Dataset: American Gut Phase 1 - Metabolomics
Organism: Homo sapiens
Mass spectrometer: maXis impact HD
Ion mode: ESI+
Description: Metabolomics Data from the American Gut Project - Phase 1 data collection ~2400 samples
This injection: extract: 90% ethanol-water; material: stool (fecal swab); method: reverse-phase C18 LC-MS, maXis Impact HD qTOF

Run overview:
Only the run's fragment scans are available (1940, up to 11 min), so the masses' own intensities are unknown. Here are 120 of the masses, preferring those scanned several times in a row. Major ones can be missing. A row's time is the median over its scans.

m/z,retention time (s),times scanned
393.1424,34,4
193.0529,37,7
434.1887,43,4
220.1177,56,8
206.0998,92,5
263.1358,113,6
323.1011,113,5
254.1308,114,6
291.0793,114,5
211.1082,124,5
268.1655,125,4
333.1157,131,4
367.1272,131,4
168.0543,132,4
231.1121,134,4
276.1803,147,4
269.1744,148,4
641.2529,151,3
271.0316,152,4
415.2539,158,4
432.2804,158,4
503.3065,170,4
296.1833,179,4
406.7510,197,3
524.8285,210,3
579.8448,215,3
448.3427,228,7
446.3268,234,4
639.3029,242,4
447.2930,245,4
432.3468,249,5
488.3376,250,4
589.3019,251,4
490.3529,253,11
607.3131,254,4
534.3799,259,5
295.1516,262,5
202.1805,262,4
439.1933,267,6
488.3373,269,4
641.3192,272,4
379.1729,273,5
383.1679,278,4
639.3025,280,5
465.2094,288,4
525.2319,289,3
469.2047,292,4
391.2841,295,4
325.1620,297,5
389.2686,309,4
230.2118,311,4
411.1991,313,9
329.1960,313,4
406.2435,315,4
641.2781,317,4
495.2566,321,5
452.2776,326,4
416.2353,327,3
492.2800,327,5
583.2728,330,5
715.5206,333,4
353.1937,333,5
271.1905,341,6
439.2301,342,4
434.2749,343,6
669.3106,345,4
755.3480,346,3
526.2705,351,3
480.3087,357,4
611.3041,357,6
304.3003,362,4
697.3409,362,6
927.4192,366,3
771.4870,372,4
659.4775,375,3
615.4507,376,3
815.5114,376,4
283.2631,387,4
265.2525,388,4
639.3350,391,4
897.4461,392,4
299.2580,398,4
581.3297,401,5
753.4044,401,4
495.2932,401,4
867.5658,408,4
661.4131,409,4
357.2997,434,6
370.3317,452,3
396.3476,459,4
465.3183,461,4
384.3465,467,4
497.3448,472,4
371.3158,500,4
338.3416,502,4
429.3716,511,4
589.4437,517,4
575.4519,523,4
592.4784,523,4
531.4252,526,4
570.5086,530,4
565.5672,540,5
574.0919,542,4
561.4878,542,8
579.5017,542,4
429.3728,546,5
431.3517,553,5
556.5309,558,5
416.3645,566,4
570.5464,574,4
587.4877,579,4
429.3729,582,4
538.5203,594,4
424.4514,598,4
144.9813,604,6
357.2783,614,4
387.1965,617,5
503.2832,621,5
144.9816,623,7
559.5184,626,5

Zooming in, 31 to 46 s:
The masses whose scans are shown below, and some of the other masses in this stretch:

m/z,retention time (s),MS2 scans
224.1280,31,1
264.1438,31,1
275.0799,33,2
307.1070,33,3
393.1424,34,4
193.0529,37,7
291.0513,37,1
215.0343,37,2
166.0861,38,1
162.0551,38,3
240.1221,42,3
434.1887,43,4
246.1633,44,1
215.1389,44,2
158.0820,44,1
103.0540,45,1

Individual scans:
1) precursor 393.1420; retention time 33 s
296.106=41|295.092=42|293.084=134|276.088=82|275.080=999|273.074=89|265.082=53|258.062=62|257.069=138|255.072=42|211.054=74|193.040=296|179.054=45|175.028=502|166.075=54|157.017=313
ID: Likely formula C20H22N2O5 ([M+Na]+, ion C20H22N2NaO5+). This scan alone may not settle the call.
Peak assignments:
  257.069 = C15H10N2NaO+
  273.074 = C13H14NaO5+
  275.080 = C15H12N2NaO2+

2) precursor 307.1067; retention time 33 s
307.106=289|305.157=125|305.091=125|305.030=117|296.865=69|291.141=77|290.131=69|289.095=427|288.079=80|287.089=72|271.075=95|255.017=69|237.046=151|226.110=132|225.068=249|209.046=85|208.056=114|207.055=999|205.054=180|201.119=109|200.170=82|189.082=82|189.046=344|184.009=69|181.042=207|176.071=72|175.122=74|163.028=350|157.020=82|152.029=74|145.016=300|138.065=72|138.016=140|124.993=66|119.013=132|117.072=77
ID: Neutral losses: H2O to 289.095. Candidate ion formulas, none certain: C14H21NaO4P+, score 0.10.

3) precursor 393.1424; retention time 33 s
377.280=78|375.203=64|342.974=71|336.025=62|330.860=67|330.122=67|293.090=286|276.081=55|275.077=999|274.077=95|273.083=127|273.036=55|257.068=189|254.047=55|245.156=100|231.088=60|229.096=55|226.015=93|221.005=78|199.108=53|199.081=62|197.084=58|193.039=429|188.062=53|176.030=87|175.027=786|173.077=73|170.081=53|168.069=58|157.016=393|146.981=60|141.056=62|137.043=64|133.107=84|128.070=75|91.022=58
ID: Likely formula C20H22N2O5 ([M+Na]+, ion C20H22N2NaO5+).
Peak assignments:
  128.070 = C6H10NO2+
  146.981 = C4N2NaO3+
  170.081 = C8H12NO3+
  173.077 = C6H14NaO4+
  199.108 = C9H15N2O3+
  229.096 = C13H13N2O2+
  257.068 = C15H10N2NaO+
  273.083 = C12H14N2NaO4+
  275.077 = C12H14NNaO5+•
  293.090 = C15H14N2NaO3+

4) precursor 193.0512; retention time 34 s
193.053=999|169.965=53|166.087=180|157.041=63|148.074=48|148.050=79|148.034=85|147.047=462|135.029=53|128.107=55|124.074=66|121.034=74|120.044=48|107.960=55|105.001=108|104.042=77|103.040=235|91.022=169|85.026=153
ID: Neutral losses: CH2O2 to 147.047.

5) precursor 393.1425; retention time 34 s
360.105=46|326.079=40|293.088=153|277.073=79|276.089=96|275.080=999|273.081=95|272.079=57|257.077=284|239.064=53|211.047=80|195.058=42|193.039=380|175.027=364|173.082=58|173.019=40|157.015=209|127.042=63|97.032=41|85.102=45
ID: Likely formula C20H22N2O5 ([M+Na]+, ion C20H22N2NaO5+). This scan alone may not settle the call.
Peak assignments:
  85.102 = C6H13+
  173.019 = C5H5N2O5+
  211.047 = C10H8N2NaO2+
  239.064 = C8H12N2NaO5+
  257.077 = C13H14NaO4+
  275.080 = C15H12N2NaO2+

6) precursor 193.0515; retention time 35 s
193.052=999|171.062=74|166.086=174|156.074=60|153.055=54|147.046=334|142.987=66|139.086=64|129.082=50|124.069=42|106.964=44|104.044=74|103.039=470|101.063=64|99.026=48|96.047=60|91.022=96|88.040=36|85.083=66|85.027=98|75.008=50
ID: Neutral losses: CH2O2 to 147.046. Fragments with one fitting formula: 153.055 C8H9O3+, 103.039 C4H7O3+.

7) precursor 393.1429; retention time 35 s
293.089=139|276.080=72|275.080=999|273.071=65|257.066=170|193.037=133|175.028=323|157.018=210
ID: Likely formula C20H22N2O5 ([M+Na]+, ion C20H22N2NaO5+). This scan alone may not settle the call.
Peak assignments:
  193.037 = C10H6N2NaO+
  257.066 = C12H12NNaO4+•
  275.080 = C17H11N2O2+
  293.089 = C15H14N2NaO3+

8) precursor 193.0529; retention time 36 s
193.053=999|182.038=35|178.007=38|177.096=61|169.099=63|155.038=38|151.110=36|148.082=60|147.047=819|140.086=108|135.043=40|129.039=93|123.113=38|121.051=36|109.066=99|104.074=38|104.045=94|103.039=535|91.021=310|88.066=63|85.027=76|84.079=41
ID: Likely formula C7H12O4S ([M+H]+, ion C7H13O4S+).
Peak assignments:
  85.027 = C4H5O2+
  91.021 = C3H7OS+
  103.039 = C4H7O3+ (loss of C3H6OS)
  109.066 = C7H9O+
  147.047 = C6H11O2S+ (loss of CH2O2)
  193.053 = C7H13O4S+ precursor

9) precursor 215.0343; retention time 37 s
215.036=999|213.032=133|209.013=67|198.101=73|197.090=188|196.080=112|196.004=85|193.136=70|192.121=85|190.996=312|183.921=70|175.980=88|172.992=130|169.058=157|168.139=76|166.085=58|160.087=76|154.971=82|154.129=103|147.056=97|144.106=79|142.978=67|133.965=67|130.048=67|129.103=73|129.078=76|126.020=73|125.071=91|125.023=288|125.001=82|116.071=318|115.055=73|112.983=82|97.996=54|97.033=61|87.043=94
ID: Appears at about the same time as scan 8, and the two masses fit one molecule, C7H12O4S, as [M+H]+ there and [M+Na]+ here. Going by this scan only: Not annotated.

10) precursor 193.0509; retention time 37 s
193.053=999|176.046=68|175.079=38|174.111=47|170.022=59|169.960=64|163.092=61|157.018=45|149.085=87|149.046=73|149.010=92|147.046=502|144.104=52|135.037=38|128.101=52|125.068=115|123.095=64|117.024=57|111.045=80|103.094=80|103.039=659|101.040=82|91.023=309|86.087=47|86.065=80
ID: Neutral losses: CH2O2 to 147.046. Fragments with one fitting formula: 103.039 C4H7O3+.

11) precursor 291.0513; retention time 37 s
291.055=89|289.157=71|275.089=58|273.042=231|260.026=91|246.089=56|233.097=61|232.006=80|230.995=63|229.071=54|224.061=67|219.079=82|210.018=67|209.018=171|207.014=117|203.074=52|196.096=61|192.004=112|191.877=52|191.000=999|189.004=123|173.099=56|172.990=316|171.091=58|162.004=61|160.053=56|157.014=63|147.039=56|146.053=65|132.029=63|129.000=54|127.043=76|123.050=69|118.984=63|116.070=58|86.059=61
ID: Fragments with one fitting formula: 157.014 C6H5O5+.

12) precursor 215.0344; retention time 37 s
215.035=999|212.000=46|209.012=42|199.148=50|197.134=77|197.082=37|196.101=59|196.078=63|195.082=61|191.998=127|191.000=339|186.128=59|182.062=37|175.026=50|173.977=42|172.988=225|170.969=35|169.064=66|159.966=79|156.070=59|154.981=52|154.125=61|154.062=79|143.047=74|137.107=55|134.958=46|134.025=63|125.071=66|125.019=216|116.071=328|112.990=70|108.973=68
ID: Appears at about the same time as scan 8, and together they fit one molecule, C7H12O4S, as [M+H]+ there and [M+Na]+ here. The ion is then C7H12NaO4S+.

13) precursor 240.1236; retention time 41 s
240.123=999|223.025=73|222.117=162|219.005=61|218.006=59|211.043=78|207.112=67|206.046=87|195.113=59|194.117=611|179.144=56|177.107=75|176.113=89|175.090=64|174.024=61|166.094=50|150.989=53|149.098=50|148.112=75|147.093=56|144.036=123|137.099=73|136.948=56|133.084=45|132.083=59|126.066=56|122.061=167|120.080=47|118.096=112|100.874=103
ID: Likely formula C12H17NO4 ([M+H]+, ion C12H18NO4+).

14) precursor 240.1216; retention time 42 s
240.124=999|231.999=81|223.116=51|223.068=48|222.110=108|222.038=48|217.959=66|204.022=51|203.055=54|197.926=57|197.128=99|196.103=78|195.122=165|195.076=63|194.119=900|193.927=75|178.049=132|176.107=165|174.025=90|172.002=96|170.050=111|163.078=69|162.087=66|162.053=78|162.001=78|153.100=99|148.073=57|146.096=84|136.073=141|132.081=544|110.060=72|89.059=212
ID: Fragments with one fitting formula: 146.096 C10H12N+, 132.081 C9H10N+, 110.060 C6H8NO+, 89.059 C4H9O2+. Commonly read as 89.059 (polyethylene glycol unit), though other structures fit.

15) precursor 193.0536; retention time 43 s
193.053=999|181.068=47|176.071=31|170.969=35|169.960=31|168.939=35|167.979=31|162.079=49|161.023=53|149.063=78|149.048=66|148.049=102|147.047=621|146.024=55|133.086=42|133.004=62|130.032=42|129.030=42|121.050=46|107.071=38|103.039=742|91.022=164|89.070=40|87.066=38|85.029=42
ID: Likely formula C7H12O4S ([M+H]+, ion C7H13O4S+). This scan alone may not settle the call.
Peak assignments:
  85.029 = C4H5O2+
  91.022 = C3H7OS+
  103.039 = C4H7O3+ (loss of C3H6OS)
  121.050 = C4H9O4+ (loss of C3H4S)
  133.086 = C6H13O3+ (loss of COS)
  147.047 = C6H11O2S+ (loss of CH2O2)
  149.063 = C6H13O2S+ (loss of CO2)
  193.053 = C7H13O4S+ precursor

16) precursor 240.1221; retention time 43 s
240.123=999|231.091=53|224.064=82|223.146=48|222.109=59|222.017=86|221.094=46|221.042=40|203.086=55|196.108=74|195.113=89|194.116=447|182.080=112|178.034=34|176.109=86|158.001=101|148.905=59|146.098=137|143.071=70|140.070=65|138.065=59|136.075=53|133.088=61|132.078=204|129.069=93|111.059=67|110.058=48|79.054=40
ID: Best ion formula, uncertain: C12H18NO4+.

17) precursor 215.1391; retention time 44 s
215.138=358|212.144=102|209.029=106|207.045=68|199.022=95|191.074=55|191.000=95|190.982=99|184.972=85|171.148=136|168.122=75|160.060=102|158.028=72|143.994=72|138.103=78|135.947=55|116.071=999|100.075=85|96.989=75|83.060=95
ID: Best ion formula, uncertain: C10H19N2O3+. Likely class: Carboxylic acids and derivatives.
Structure candidates for C10H18N2O3 [M+H]+, most likely first:
  Valylproline, CC(C)C(N)C(=O)N1CCCC1C(=O)O, p=0.36
  not listed, p=0.64
Peak assignments:
  83.060 = C4H7N2+
  100.075 = C5H10NO+
  116.071 = C5H10NO2+ (loss of C5H9NO)
  215.138 = C10H19N2O3+ precursor

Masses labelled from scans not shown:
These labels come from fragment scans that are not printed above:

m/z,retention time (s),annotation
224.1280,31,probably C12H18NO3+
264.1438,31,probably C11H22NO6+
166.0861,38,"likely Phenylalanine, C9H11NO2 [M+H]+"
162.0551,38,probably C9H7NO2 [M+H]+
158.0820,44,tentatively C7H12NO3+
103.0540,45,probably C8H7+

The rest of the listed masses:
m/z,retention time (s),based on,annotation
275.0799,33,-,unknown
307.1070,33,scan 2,unknown
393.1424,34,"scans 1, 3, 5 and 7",probably C20H22N2O5 [M+Na]+
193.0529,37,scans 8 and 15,probably C7H12O4S [M+H]+
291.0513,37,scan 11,unknown
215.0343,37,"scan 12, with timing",probably [M+Na]+ of the molecule that gives 193.0529 (C7H12O4S)
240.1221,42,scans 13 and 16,probably C12H17NO4 [M+H]+
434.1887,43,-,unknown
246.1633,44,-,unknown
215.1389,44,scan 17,tentatively C10H19N2O3+

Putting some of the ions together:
- At 37 s, 2 masses probably come from one molecule, C7H12O4S: 193.0529 [M+H]+ and 215.0343 [M+Na]+.